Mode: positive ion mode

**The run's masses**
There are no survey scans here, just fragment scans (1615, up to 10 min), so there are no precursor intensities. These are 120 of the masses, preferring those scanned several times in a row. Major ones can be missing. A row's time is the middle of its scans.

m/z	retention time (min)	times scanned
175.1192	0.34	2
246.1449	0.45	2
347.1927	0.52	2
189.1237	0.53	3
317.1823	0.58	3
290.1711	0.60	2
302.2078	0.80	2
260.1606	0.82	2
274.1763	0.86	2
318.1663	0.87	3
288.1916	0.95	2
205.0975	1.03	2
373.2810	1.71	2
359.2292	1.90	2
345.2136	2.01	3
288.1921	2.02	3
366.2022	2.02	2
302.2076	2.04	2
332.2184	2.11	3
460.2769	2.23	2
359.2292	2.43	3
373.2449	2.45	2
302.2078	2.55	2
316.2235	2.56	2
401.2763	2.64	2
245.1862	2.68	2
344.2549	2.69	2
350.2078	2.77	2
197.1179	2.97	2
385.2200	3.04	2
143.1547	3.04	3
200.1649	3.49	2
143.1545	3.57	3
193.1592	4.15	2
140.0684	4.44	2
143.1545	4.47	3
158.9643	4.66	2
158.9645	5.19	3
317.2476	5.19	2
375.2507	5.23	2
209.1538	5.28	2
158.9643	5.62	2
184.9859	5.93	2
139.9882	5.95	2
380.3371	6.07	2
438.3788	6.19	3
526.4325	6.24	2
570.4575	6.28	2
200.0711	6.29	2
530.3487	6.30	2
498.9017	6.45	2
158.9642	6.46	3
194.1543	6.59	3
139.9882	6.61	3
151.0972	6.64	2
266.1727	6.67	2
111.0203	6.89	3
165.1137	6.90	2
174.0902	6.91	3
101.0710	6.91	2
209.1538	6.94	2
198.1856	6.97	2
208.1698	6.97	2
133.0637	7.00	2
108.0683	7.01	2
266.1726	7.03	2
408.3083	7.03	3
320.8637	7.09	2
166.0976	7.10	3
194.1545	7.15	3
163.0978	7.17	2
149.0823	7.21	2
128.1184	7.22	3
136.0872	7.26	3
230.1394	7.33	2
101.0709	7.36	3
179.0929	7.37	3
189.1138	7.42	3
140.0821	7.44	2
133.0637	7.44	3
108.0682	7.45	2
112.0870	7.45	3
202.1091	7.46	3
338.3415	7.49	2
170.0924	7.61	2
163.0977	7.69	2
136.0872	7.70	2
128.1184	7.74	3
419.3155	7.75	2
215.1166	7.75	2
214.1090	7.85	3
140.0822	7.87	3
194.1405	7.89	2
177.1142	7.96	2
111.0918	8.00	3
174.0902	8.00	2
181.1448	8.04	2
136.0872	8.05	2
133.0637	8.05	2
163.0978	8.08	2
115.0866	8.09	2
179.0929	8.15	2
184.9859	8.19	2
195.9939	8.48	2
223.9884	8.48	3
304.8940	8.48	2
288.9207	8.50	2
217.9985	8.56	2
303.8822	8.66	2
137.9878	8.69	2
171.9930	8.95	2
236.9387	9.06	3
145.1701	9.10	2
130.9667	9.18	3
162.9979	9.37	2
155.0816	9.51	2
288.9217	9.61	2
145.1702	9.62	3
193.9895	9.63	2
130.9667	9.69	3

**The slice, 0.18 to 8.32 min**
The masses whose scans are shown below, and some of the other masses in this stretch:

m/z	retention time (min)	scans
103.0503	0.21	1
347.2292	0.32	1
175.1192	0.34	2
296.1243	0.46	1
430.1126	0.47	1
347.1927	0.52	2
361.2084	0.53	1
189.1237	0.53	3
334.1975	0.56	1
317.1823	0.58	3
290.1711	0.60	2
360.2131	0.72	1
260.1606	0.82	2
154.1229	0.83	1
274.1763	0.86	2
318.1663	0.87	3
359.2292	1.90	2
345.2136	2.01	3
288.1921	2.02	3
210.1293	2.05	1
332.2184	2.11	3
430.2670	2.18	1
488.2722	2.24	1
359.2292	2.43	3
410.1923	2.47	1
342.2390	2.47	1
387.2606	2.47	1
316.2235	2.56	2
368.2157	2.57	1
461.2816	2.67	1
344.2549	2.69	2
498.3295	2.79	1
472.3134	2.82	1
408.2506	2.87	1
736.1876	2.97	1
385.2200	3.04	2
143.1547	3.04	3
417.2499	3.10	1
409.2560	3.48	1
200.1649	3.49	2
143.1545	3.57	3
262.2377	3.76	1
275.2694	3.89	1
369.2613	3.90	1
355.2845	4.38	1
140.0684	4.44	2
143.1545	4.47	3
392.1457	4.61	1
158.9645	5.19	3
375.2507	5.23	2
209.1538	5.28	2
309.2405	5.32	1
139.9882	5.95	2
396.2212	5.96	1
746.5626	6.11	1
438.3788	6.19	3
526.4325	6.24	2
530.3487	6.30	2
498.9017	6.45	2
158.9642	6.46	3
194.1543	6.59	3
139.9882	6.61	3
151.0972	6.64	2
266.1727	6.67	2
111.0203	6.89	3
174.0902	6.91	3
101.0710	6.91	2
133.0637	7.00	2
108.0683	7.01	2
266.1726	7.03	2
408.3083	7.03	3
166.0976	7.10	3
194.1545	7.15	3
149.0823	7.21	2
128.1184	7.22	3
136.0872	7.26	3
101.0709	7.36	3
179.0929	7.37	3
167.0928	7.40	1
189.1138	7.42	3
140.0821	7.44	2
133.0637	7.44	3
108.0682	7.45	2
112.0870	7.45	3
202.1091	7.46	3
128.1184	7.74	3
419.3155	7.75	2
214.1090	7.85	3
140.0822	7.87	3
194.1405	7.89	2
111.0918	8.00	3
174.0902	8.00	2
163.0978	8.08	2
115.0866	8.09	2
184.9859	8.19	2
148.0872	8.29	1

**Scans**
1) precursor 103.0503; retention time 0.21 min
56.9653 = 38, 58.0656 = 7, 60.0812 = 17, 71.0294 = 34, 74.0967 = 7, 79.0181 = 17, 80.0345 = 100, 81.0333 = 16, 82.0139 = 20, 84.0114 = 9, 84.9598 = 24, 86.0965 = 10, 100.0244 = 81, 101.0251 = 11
Ion formula probably C3H7N2O2+. This spectrum alone may not be enough to confirm it. Some main peaks are unassigned, so the spectrum may be mixed.

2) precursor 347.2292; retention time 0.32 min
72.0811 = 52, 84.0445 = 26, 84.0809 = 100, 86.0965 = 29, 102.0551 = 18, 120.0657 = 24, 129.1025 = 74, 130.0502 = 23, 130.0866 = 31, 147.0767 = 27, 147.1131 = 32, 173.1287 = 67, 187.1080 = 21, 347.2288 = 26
Likely formula C15H30N4O5 ([M+H]+, ion C15H31N4O5+). Class: Polypeptides.
Peak assignments:
  347.2288: C15H31N4O5+ precursor
  187.1080: C8H15N2O3+
  173.1287: C8H17N2O2+
  147.1131: C6H15N2O2+
  147.0767: C5H11N2O3+
  130.0866: C6H12NO2+
  130.0502: C5H8NO3+
  129.1025: C6H13N2O+
  120.0657: C4H10NO3+
  102.0551: C4H8NO2+
  86.0965: C5H12N+
  84.0809: C5H10N+
  84.0445: C4H6NO+
  72.0811: C4H10N+
Ranked candidates for C15H30N4O5 [M+H]+:
  isoleucylseryllysine, CCC(C)C(N)C(=O)NC(CO)C(=O)NC(CCCCN)C(=O)O, p=0.13
  Leu-Ser-Lys, CC(C)CC(N)C(=O)NC(CO)C(=O)NC(CCCCN)C(=O)O, p=0.09
  serylisoleucyllysine, CCC(C)C(NC(=O)C(N)CO)C(=O)NC(CCCCN)C(=O)O, p=0.06
  serylleucyllysine, CC(C)CC(NC(=O)C(N)CO)C(=O)NC(CCCCN)C(=O)O, p=0.05
  other, p=0.67

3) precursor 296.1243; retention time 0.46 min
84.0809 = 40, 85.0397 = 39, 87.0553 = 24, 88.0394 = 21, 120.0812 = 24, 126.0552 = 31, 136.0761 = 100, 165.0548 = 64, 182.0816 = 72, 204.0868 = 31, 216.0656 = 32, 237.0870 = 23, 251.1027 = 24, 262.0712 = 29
Likely Asparaginyl-Tyrosine, NC(=O)CC(N)C(=O)NC(Cc1ccc(O)cc1)C(=O)O or a close isomer (C13H17N3O5, [M+H]+). Class: Carboxylic acids and derivatives.
Peak assignments:
  251.1027: C12H15N2O4+ loss of CH3NO
  237.0870: C11H13N2O4+ loss of C2H5NO
  216.0656: C12H10NO3+
  204.0868: C8H14NO5+ loss of C5H4N2
  182.0816: C9H12NO3+
  165.0548: C9H9O3+
  136.0761: C8H10NO+
  126.0552: C6H8NO2+
  120.0812: C8H10N+
  88.0394: C3H6NO2+
  87.0553: C3H7N2O+
  85.0397: C3H5N2O+
  84.0809: C5H10N+

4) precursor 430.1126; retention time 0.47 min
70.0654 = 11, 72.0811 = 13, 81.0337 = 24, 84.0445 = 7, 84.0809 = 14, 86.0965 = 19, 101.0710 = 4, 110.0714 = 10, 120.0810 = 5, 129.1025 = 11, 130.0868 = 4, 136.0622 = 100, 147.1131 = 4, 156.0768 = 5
Ion formula probably C15H21N5O8P+.
Peak assignments:
  156.0768: C6H10N3O2+
  147.1131: C6H15N2O2+
  136.0622: C5H6N5+
  130.0868: C6H12NO2+
  129.1025: C6H13N2O+
  120.0810: C8H10N+
  110.0714: C5H8N3+
  101.0710: C4H9N2O+
  86.0965: C5H12N+
  84.0809: C5H10N+
  84.0445: C4H6NO+
  81.0337: C5H5O+
  72.0811: C4H10N+
  70.0654: C4H8N+

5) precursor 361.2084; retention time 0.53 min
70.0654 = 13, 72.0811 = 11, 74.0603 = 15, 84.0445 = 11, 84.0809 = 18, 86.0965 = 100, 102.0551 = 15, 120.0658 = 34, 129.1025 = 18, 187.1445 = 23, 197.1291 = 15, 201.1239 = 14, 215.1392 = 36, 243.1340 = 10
[M+H]+ of C15H28N4O6; a weak lead is Leu-Gln-Thr, CC(C)CC(N)C(=O)NC(CCC(N)=O)C(=O)NC(C(=O)O)C(C)O or something close to it.
Peak assignments:
  243.1340: C11H19N2O4+
  215.1392: C10H19N2O3+
  201.1239: C9H17N2O3+
  197.1291: C10H17N2O2+
  187.1445: C9H19N2O2+
  129.1025: C6H13N2O+
  120.0658: C4H10NO3+
  102.0551: C4H8NO2+
  86.0965: C5H12N+
  84.0809: C5H10N+
  84.0445: C4H6NO+
  74.0603: C3H8NO+
  72.0811: C4H10N+
  70.0654: C4H8N+
Ranked candidates for C15H28N4O6 [M+H]+:
  Leu-Gln-Thr, CC(C)CC(N)C(=O)NC(CCC(N)=O)C(=O)NC(C(=O)O)C(C)O, p=0.33
  Leu-Thr-Gln, CC(C)CC(N)C(=O)NC(C(=O)NC(CCC(N)=O)C(=O)O)C(C)O, p=0.05
  Ile-Gln-Thr, CCC(C)C(N)C(=O)NC(CCC(N)=O)C(=O)NC(C(=O)O)C(C)O, p=0.05
  other, p=0.57

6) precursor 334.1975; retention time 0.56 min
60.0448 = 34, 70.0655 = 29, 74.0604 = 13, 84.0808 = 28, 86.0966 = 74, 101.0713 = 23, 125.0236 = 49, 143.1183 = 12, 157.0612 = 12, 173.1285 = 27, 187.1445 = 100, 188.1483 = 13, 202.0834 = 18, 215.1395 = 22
[M+H]+ of C14H27N3O6; a weak lead is Leu-Thr-Thr, CC(C)CC(N)C(=O)NC(C(=O)NC(C(=O)O)C(C)O)C(C)O or something close to it.
Peak assignments:
  215.1395: C10H19N2O3+
  202.0834: C7H12N3O4+
  187.1445: C9H19N2O2+
  173.1285: C8H17N2O2+
  157.0612: C6H9N2O3+
  143.1183: C7H15N2O+
  125.0236: C6H5O3+
  101.0713: C4H9N2O+
  86.0966: C5H12N+
  84.0808: C5H10N+
  74.0604: C3H8NO+
  70.0655: C4H8N+
  60.0448: C2H6NO+
Ranked candidates for C14H27N3O6 [M+H]+:
  Leu-Thr-Thr, CC(C)CC(N)C(=O)NC(C(=O)NC(C(=O)O)C(C)O)C(C)O, p=0.28
  Ile-Thr-Thr, CCC(C)C(N)C(=O)NC(C(=O)NC(C(=O)O)C(C)O)C(C)O, p=0.08
  other, p=0.64

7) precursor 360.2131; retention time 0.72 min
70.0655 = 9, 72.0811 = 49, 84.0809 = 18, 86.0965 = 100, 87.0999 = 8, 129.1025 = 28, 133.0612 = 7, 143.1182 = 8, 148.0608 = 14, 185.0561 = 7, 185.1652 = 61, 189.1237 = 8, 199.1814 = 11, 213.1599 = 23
Likely formula C16H29N3O6 ([M+H]+, ion C16H30N3O6+).
Peak assignments:
  213.1599: C11H21N2O2+
  199.1814: C11H23N2O+
  189.1237: C8H17N2O3+
  185.1652: C10H21N2O+
  185.0561: C7H9N2O4+
  148.0608: C5H10NO4+
  143.1182: C7H15N2O+
  133.0612: C4H9N2O3+
  129.1025: C6H13N2O+
  86.0965: C5H12N+
  84.0809: C5H10N+
  72.0811: C4H10N+
  70.0655: C4H8N+
Ranked candidates for C16H29N3O6 [M+H]+:
  Val-Ile-Glu, CCC(C)C(NC(=O)C(N)C(C)C)C(=O)NC(CCC(=O)O)C(=O)O, p=0.06
  Leu-Val-Glu, CC(C)CC(N)C(=O)NC(C(=O)NC(CCC(=O)O)C(=O)O)C(C)C, p=0.04
  Ile-Val-Glu, CCC(C)C(N)C(=O)NC(C(=O)NC(CCC(=O)O)C(=O)O)C(C)C, p=0.04
  other, p=0.86

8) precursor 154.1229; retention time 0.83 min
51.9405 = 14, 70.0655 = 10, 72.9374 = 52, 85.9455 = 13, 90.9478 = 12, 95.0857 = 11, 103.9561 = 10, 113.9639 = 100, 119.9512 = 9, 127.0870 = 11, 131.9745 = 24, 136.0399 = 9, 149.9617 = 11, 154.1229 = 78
Reads as inorganic or metal-containing ion.

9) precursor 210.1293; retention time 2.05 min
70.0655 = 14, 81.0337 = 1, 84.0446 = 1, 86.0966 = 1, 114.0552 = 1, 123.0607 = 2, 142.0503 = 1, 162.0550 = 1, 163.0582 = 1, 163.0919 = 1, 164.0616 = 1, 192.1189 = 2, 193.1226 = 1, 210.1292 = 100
Likely formula C12H16FNO ([M+H]+, ion C12H17FNO+).
Peak assignments:
  210.1292: C12H17FNO+ precursor
  192.1189: C12H15FN+ loss of H2O
  163.0919: C11H12F+ loss of CH5NO
  123.0607: C8H8F+ loss of C4H9NO
  86.0966: C5H12N+
  84.0446: C4H6NO+
  81.0337: C5H5O+
  70.0655: C4H8N+
Ranked candidates for C12H16FNO [M+H]+:
  [(3S,4R)-4-(4-fluorophenyl)piperidin-3-yl]methanol, OCC1CNCCC1c1ccc(F)cc1, p=0.18
  other, p=0.82

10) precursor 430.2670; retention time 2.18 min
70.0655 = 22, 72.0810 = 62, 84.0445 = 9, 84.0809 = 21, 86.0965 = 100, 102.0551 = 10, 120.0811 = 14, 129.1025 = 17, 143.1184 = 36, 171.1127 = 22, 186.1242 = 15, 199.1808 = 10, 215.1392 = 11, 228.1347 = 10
Ion formula probably C19H36N5O6+.
Peak assignments:
  228.1347: C10H18N3O3+
  215.1392: C10H19N2O3+
  199.1808: C11H23N2O+
  186.1242: C8H16N3O2+
  171.1127: C8H15N2O2+
  143.1184: C7H15N2O+
  129.1025: C6H13N2O+
  120.0811: C8H10N+
  102.0551: C4H8NO2+
  86.0965: C5H12N+
  84.0809: C5H10N+
  84.0445: C4H6NO+
  72.0810: C4H10N+
  70.0655: C4H8N+

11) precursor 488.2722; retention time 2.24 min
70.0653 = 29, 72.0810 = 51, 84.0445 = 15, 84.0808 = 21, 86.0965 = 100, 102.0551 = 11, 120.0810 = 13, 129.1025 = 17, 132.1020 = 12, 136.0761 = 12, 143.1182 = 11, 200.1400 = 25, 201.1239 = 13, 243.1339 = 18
Likely formula C21H37N5O8 ([M+H]+, ion C21H38N5O8+).
Peak assignments:
  243.1339: C11H19N2O4+
  201.1239: C9H17N2O3+
  200.1400: C9H18N3O2+
  143.1182: C7H15N2O+
  136.0761: C8H10NO+
  132.1020: C6H14NO2+
  129.1025: C6H13N2O+
  120.0810: C8H10N+
  102.0551: C4H8NO2+
  86.0965: C5H12N+
  84.0808: C5H10N+
  84.0445: C4H6NO+
  72.0810: C4H10N+
  70.0653: C4H8N+

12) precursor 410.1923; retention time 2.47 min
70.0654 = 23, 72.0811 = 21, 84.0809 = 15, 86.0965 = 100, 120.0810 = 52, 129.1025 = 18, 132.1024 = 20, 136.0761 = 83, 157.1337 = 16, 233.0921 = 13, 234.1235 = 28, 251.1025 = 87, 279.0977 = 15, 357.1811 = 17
[M+H]+ of C19H27N3O7; a weak lead is Asp-Tyr-Ile, CCC(C)C(NC(=O)C(Cc1ccc(O)cc1)NC(=O)C(N)CC(=O)O)C(=O)O or something close to it.
Peak assignments:
  279.0977: C13H15N2O5+
  251.1025: C12H15N2O4+
  234.1235: C12H16N3O2+
  233.0921: C12H13N2O3+
  157.1337: C8H17N2O+
  136.0761: C8H10NO+
  132.1024: C6H14NO2+
  129.1025: C6H13N2O+
  120.0810: C8H10N+
  86.0965: C5H12N+
  84.0809: C5H10N+
  72.0811: C4H10N+
  70.0654: C4H8N+

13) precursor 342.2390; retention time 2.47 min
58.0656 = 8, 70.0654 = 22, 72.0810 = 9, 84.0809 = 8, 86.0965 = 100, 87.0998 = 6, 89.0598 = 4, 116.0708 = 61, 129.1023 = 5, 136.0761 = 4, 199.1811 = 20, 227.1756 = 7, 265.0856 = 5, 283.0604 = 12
[M+H]+ of C17H31N3O4; a weak lead is Ile-Ile-Pro, CCC(C)C(N)C(=O)NC(C(=O)N1CCCC1C(=O)O)C(C)CC or something close to it. Class: Carboxylic acids and derivatives.
Peak assignments:
  227.1756: C12H23N2O2+
  199.1811: C11H23N2O+
  136.0761: C8H10NO+
  129.1023: C6H13N2O+
  116.0708: C5H10NO2+
  86.0965: C5H12N+
  84.0809: C5H10N+
  72.0810: C4H10N+
  70.0654: C4H8N+
  58.0656: C3H8N+
Ranked candidates for C17H31N3O4 [M+H]+:
  Ile-Ile-Pro, CCC(C)C(N)C(=O)NC(C(=O)N1CCCC1C(=O)O)C(C)CC, p=0.25
  Ile-Leu-Pro, CCC(C)C(N)C(=O)NC(CC(C)C)C(=O)N1CCCC1C(=O)O, p=0.08
  Leu-Ile-Pro, CCC(C)C(NC(=O)C(N)CC(C)C)C(=O)N1CCCC1C(=O)O, p=0.05
  Leu-Leu-Pro, CC(C)CC(N)C(=O)NC(CC(C)C)C(=O)N1CCCC1C(=O)O, p=0.05
  other, p=0.57

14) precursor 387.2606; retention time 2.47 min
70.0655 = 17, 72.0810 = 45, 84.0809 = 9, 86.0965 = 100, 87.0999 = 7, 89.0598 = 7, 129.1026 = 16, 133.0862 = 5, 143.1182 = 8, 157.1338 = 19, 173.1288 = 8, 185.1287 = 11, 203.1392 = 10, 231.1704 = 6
Likely formula C18H34N4O5 ([M+H]+, ion C18H35N4O5+).
Peak assignments:
  231.1704: C11H23N2O3+
  203.1392: C9H19N2O3+
  185.1287: C9H17N2O2+
  173.1288: C8H17N2O2+
  157.1338: C8H17N2O+
  143.1182: C7H15N2O+
  129.1026: C6H13N2O+
  86.0965: C5H12N+
  84.0809: C5H10N+
  72.0810: C4H10N+
  70.0655: C4H8N+
Ranked candidates for C18H34N4O5 [M+H]+:
  CCC(C)C(N)C(=O)NC(C)C(=O)NC(C)C(=O)NC(C(=O)O)C(C)CC, p=0.09
  CCC(C)C(NC(=O)C(NC(=O)C(C)NC(=O)C(C)N)C(C)CC)C(=O)O, p=0.06
  CCC(C)C(NC(=O)C(C)NC(=O)C(C)NC(=O)C(N)CC(C)C)C(=O)O (in silico), p=0.03
  other, p=0.82

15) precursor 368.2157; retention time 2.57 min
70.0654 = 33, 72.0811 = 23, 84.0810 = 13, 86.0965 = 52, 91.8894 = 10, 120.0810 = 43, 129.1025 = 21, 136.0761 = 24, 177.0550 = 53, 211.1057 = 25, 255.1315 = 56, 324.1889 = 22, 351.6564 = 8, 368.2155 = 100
Ion formula probably C16H31N3NaO5+.
Peak assignments:
  368.2155: C16H31N3NaO5+ precursor
  324.1889: C14H27N3NaO4+ loss of C2H4O
  255.1315: C10H20N2NaO4+
  211.1057: C8H16N2NaO3+
  177.0550: C10H9O3+
  136.0761: C8H10NO+
  129.1025: C6H13N2O+
  120.0810: C8H10N+
  86.0965: C5H12N+
  84.0810: C5H10N+
  72.0811: C4H10N+
  70.0654: C4H8N+

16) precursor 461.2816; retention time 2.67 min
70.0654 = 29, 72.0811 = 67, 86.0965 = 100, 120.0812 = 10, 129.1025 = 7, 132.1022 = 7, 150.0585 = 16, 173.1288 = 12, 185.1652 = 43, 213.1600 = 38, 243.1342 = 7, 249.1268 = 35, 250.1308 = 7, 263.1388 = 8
Likely formula C21H40N4O5S ([M+H]+, ion C21H41N4O5S+).
Peak assignments:
  243.1342: C11H19N2O4+
  213.1600: C11H21N2O2+
  185.1652: C10H21N2O+
  173.1288: C8H17N2O2+
  150.0585: C5H12NO2S+
  132.1022: C6H14NO2+
  129.1025: C6H13N2O+
  120.0812: C8H10N+
  86.0965: C5H12N+
  72.0811: C4H10N+
  70.0654: C4H8N+

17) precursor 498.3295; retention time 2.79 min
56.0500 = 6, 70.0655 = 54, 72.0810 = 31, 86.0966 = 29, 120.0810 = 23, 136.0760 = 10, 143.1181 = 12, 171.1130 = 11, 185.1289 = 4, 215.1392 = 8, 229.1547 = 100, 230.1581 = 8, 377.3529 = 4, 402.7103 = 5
[M+H]+ of C24H43N5O6; a weak lead is CCC(C)C(N)C(=O)NC(C(=O)N1CCCC1C(=O)NC(C(=O)NC(C)C(=O)O)C(C)C)C(C)C or something close to it.
Peak assignments:
  229.1547: C11H21N2O3+
  215.1392: C10H19N2O3+
  171.1130: C8H15N2O2+
  143.1181: C7H15N2O+
  136.0760: C8H10NO+
  120.0810: C8H10N+
  86.0966: C5H12N+
  72.0810: C4H10N+
  70.0655: C4H8N+
  56.0500: C3H6N+

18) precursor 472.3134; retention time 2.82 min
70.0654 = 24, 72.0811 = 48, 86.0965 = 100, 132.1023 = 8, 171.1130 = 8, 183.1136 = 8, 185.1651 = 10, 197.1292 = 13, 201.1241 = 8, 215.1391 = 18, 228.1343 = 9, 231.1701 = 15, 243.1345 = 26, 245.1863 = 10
Likely formula C22H41N5O6 ([M+H]+, ion C22H42N5O6+).
Peak assignments:
  245.1863: C12H25N2O3+
  243.1345: C11H19N2O4+
  231.1701: C11H23N2O3+
  228.1343: C10H18N3O3+
  215.1391: C10H19N2O3+
  201.1241: C9H17N2O3+
  197.1292: C10H17N2O2+
  185.1651: C10H21N2O+
  183.1136: C9H15N2O2+
  171.1130: C8H15N2O2+
  132.1023: C6H14NO2+
  86.0965: C5H12N+
  72.0811: C4H10N+
  70.0654: C4H8N+

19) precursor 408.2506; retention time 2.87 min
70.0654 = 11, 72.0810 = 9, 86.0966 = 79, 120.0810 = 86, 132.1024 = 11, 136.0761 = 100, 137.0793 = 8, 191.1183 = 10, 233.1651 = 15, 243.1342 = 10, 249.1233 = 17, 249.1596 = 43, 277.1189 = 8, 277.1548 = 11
[M+H]+ of C21H33N3O5; a weak lead is Tyr-Leu-Ile, CCC(C)C(NC(=O)C(CC(C)C)NC(=O)C(N)Cc1ccc(O)cc1)C(=O)O or something close to it.
Peak assignments:
  277.1548: C15H21N2O3+
  277.1189: C14H17N2O4+
  249.1596: C14H21N2O2+
  249.1233: C13H17N2O3+
  243.1342: C11H19N2O4+
  233.1651: C14H21N2O+
  191.1183: C11H15N2O+
  136.0761: C8H10NO+
  132.1024: C6H14NO2+
  120.0810: C8H10N+
  86.0966: C5H12N+
  72.0810: C4H10N+
  70.0654: C4H8N+

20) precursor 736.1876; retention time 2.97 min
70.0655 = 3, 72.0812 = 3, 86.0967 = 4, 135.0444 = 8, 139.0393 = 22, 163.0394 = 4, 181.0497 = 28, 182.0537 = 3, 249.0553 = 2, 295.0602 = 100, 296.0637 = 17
[M+NH4]+ of C36H30O16; a weak lead is O=C(OC(Cc1ccc(O)c(O)c1)C(=O)O)C1=Cc2ccc(O)c(O)c2C(c2ccc(O)c(O)c2)C1C(=O)OC(Cc1ccc(O)c(O)c1)C(=O)O or something close to it.
Peak assignments:
  295.0602: C17H11O5+
  181.0497: C9H9O4+
  163.0394: C9H7O3+
  139.0393: C7H7O3+
  135.0444: C8H7O2+

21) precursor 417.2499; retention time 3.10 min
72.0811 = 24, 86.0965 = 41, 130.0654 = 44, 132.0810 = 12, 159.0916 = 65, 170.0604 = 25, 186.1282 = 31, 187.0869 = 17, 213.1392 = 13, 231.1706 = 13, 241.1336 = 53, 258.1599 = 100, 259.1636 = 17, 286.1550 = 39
[M+H]+ of C22H32N4O4; a weak lead is CCC(C)C(NC(=O)C(NC(=O)C(N)Cc1c[nH]c2ccccc12)C(C)C)C(=O)O or something close to it.
Peak assignments:
  286.1550: C16H20N3O2+
  258.1599: C15H20N3O+
  241.1336: C15H17N2O+
  231.1706: C11H23N2O3+
  213.1392: C14H17N2+
  187.0869: C11H11N2O+
  186.1282: C13H16N+
  170.0604: C11H8NO+
  159.0916: C10H11N2+
  132.0810: C9H10N+
  130.0654: C9H8N+
  86.0965: C5H12N+
  72.0811: C4H10N+
Ranked candidates for C22H32N4O4 [M+H]+:
  CCC(C)C(NC(=O)C(NC(=O)C(N)Cc1c[nH]c2ccccc12)C(C)C)C(=O)O, p=0.37
  CC(C)CC(NC(=O)C(NC(=O)C(N)Cc1c[nH]c2ccccc12)C(C)C)C(=O)O, p=0.17
  other, p=0.46

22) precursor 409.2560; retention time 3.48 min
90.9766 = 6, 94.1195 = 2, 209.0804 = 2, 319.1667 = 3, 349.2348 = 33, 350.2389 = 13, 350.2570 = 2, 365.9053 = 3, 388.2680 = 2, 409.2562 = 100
Ion formula probably C21H38NaO6+.
Peak assignments:
  409.2562: C21H38NaO6+ precursor
  349.2348: C19H34NaO4+ loss of C2H4O2
  209.0804: C11H13O4+

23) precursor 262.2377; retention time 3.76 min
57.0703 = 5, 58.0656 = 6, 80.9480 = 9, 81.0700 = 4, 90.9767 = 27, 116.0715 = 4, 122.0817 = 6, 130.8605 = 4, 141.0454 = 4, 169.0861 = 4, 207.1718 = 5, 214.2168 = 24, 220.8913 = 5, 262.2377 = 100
The ion is C14H32NO3+. A better scan would help confirm this.

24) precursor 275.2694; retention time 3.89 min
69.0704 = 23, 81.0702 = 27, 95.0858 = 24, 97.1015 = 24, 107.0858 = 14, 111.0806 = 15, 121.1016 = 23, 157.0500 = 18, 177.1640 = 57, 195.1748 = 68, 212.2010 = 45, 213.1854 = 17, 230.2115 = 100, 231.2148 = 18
Losses from the precursor: C2H7N to 230.2115. Small ions: 97.1015 C7H13+, 69.0704 C5H9+. Tentative formulas, best first: C15H35N2O2+, score 0.25. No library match.

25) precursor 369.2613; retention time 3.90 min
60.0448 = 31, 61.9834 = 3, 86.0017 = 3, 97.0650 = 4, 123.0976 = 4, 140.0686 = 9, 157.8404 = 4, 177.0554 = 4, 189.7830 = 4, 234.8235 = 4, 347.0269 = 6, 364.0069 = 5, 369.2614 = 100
Small ions: 97.0650 C6H9O+, 60.0448 C2H6NO+. No confident formula. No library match.

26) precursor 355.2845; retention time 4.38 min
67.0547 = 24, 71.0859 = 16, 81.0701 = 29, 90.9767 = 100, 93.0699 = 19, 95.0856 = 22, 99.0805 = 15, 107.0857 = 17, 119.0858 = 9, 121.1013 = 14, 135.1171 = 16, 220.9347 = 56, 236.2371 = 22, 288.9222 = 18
Ion formula probably C21H39O4+. Some main peaks are unassigned, so the spectrum may be mixed.

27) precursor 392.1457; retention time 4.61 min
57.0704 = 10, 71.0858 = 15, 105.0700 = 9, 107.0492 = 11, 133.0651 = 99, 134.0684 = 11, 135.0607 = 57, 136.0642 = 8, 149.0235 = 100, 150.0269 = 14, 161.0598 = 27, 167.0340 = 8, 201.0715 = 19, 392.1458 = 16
Tentatively Ezetimibe, O=C1C(CCC(O)c2ccc(F)cc2)C(c2ccc(O)cc2)N1c1ccc(F)cc1 (C24H21F2NO3, [M+H-H2O]+). Class: Lactams.
Peak assignments:
  392.1458: C24H20F2NO2+ precursor
  161.0598: C10H9O2+
  135.0607: C9H8F+
  133.0651: C9H9O+
  107.0492: C7H7O+
  105.0700: C8H9+
  71.0858: C5H11+
  57.0704: C4H9+
Ranked candidates:
  Ezetimibe, O=C1C(CCC(O)c2ccc(F)cc2)C(c2ccc(O)cc2)N1c1ccc(F)cc1 as [M+H-H2O]+, p=0.57
  O=C1C(CCC(O)c2ccc(F)cc2)C(c2ccc(O)cc2)N1c1cccc(F)c1 as [M+H-H2O]+, p=0.09
  O=C1C(CC=Cc2ccc(F)cc2)C(c2ccc(O)cc2)N1c1ccc(F)cc1 as [M+H]+, p=0.04
  O=C1C(CCC(O)c2ccccc2F)C(c2ccc(O)cc2)N1c1ccc(F)cc1 as [M+H-H2O]+, p=0.04
  other, p=0.26

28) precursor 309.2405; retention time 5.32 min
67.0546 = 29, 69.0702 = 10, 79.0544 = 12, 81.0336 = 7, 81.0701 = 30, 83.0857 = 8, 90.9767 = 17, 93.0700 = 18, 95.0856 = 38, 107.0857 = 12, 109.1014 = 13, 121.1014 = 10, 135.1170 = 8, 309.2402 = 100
Ion formula probably C17H34NaO3+. This ion alone may not settle the call.
Peak assignments:
  309.2402: C17H34NaO3+ precursor
  135.1170: C10H15+
  121.1014: C9H13+
  109.1014: C8H13+
  107.0857: C8H11+
  95.0856: C7H11+
  93.0700: C7H9+
  83.0857: C6H11+
  81.0701: C6H9+
  81.0336: C5H5O+
  79.0544: C6H7+
  69.0702: C5H9+
  67.0546: C5H7+

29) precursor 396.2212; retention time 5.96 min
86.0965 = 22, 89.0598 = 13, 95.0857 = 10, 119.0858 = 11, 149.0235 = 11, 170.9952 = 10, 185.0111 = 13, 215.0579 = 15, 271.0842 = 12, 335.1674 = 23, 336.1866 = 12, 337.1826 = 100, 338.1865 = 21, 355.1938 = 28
Small ions: 119.0858 C9H11+, 95.0857 C7H11+, 89.0598 C4H9O2+, 86.0965 C5H12N+. Tentative formulas, best first: C21H34NO4S+, score 0.38. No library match.

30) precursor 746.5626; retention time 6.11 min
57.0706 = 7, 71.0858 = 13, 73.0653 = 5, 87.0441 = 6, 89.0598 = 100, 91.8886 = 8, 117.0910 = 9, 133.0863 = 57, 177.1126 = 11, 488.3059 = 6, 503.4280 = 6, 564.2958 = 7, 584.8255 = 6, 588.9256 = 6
Likely formula C37H76O13 ([M+NH4]+, ion C37H80NO13+).
Peak assignments:
  488.3059: C21H46NO11+
  177.1126: C8H17O4+
  133.0863: C6H13O3+
  117.0910: C6H13O2+
  89.0598: C4H9O2+
  87.0441: C4H7O2+
  73.0653: C4H9O+
  71.0858: C5H11+
  57.0706: C4H9+
Ranked candidates for C37H76O13 [M+NH4]+:
  CCCCCCCCCCCCCOCCOCCOCCOCCOCCOCCOCCOCCOCCOCCOCCOCCO, p=0.46
  CC(C)CCCCCCCCCCOCCOCCOCCOCCOCCOCCOCCOCCOCCOCCOCCOCCO, p=0.04
  other, p=0.50

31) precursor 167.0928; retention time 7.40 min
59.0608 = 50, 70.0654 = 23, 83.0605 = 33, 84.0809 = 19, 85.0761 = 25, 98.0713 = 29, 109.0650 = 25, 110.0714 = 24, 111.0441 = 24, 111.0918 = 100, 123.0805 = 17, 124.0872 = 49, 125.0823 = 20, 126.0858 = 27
Likely formula C7H10N4O ([M+H]+, ion C7H11N4O+). Class: Organonitrogen compounds. A better scan would help confirm this.
Peak assignments:
  125.0823: C5H9N4+ loss of C2H2O
  124.0872: C6H10N3+ loss of HNCO
  111.0918: C6H11N2+ loss of CN2O
  110.0714: C5H8N3+ loss of C2H3NO
  98.0713: C4H8N3+ loss of C3H3NO
  85.0761: C4H9N2+ loss of C3H2N2O
  84.0809: C5H10N+ loss of C2HN3O
  83.0605: C4H7N2+ loss of C3H4N2O
  70.0654: C4H8N+ loss of C3H3N3O
  59.0608: C2H7N2+
Ranked candidates for C7H10N4O [M+H]+:
  CC(=O)Nc1nc(C)nc(C)n1 (in silico), p=0.06
  CC(=O)Nc1nnc(C)c(C)n1 (in silico), p=0.05
  N-[6-(methylamino)pyrimidin-4-yl]acetamide, CNc1cc(NC(C)=O)ncn1, p=0.04
  other, p=0.85

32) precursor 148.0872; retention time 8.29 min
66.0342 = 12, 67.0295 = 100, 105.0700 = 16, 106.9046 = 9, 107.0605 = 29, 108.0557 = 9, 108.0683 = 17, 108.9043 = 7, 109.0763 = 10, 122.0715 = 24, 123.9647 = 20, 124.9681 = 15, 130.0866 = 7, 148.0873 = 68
Ion formula probably C8H10N3+.
Peak assignments:
  148.0873: C8H10N3+ precursor
  122.0715: C6H8N3+ loss of C2H2
  109.0763: C6H9N2+ loss of C2HN
  108.0683: C6H8N2+•
  108.0557: C5H6N3+ loss of C3H4
  107.0605: C6H7N2+ loss of C2H3N
  67.0295: C3H3N2+ loss of C5H7N
  66.0342: C4H4N+ loss of C4H6N2

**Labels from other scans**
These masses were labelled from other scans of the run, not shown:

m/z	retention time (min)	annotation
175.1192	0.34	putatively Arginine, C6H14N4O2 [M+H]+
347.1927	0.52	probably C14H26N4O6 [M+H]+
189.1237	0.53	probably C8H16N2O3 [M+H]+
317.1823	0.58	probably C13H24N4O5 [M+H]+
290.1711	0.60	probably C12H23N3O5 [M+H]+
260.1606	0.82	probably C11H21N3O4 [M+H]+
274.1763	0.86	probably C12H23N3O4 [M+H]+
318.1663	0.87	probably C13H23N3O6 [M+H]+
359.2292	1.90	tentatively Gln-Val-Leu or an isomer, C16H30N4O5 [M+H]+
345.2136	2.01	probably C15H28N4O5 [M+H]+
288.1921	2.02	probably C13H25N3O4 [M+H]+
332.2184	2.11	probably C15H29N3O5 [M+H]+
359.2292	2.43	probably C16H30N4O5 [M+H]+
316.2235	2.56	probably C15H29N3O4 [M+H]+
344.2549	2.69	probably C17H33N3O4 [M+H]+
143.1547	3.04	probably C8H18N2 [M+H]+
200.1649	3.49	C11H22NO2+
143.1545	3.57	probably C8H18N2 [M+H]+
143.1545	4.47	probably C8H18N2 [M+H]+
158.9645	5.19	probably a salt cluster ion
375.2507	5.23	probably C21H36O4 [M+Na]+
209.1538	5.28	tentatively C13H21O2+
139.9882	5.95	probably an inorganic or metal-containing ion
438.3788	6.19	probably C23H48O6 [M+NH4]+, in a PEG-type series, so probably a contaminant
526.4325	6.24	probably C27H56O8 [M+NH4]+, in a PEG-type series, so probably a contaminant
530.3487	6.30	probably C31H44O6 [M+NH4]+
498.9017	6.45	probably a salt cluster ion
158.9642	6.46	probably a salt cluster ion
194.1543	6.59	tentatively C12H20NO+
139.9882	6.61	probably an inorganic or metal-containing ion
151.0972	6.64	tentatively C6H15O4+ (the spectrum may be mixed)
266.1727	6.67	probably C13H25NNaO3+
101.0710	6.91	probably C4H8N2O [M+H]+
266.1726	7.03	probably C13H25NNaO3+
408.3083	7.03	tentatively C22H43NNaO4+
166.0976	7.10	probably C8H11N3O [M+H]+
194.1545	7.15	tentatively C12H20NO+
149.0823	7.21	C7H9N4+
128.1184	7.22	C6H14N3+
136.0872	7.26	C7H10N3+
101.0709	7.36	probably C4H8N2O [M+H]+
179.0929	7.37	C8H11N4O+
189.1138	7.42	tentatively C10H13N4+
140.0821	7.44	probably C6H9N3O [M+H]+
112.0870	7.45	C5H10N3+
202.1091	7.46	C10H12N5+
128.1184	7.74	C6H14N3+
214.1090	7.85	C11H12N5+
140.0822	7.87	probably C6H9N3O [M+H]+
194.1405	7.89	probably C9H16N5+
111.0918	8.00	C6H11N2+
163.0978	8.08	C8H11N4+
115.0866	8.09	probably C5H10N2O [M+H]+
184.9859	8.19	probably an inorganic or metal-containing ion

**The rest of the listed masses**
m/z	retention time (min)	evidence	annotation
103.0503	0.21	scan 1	tentatively C3H7N2O2+ (the spectrum may be mixed)
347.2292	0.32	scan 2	probably C15H30N4O5 [M+H]+
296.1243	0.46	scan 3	likely Asparaginyl-Tyrosine or an isomer, C13H17N3O5 [M+H]+
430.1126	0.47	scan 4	tentatively C15H21N5O8P+
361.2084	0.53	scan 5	tentatively Leu-Gln-Thr or an isomer, C15H28N4O6 [M+H]+
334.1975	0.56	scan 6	tentatively Leu-Thr-Thr or an isomer, C14H27N3O6 [M+H]+
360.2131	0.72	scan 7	probably C16H29N3O6 [M+H]+
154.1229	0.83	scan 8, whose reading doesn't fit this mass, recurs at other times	unknown (perhaps background, or a peak's tail)
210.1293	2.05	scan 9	probably C12H16FNO [M+H]+
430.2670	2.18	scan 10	tentatively C19H36N5O6+
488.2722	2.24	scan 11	probably C21H37N5O8 [M+H]+
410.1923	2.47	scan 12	tentatively Asp-Tyr-Ile or an isomer, C19H27N3O7 [M+H]+
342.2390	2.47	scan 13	tentatively Ile-Ile-Pro or an isomer, C17H31N3O4 [M+H]+
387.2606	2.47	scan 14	probably C18H34N4O5 [M+H]+
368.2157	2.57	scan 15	tentatively C16H31N3NaO5+
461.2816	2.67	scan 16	probably C21H40N4O5S [M+H]+
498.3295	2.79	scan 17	tentatively CCC(C)C(N)C(=O)NC(C(=O)N1CCCC1C(=O)NC(C(=O)NC(C)C(=O)O)C(C)C)C(C)C or an isomer, C24H43N5O6 [M+H]+
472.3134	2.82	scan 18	probably C22H41N5O6 [M+H]+
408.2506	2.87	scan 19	tentatively Tyr-Leu-Ile or an isomer, C21H33N3O5 [M+H]+
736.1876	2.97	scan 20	tentatively O=C(OC(Cc1ccc(O)c(O)c1)C(=O)O)C1=Cc2ccc(O)c(O)c2C(c2ccc(O)c(O)c2)C1C(=O)OC(Cc1ccc(O)c(O)c1)C(=O)O or an isomer, C36H30O16 [M+NH4]+
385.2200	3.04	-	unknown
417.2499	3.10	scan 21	tentatively CCC(C)C(NC(=O)C(NC(=O)C(N)Cc1c[nH]c2ccccc12)C(C)C)C(=O)O or an isomer, C22H32N4O4 [M+H]+
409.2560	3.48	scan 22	tentatively C21H38NaO6+
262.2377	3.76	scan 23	probably C14H32NO3+
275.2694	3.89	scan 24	unknown
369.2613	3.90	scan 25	unknown
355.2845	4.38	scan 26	tentatively C21H39O4+ (the spectrum may be mixed)
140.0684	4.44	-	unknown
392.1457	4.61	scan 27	tentatively Ezetimibe, C24H21F2NO3 [M+H-H2O]+
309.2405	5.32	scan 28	tentatively C17H34NaO3+
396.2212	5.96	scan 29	unknown
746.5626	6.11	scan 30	probably C37H76O13 [M+NH4]+
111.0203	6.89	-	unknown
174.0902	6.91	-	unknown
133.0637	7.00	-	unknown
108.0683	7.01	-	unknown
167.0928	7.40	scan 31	probably C7H10N4O [M+H]+
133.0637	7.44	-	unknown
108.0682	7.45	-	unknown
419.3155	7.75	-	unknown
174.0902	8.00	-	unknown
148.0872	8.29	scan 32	tentatively C8H10N3+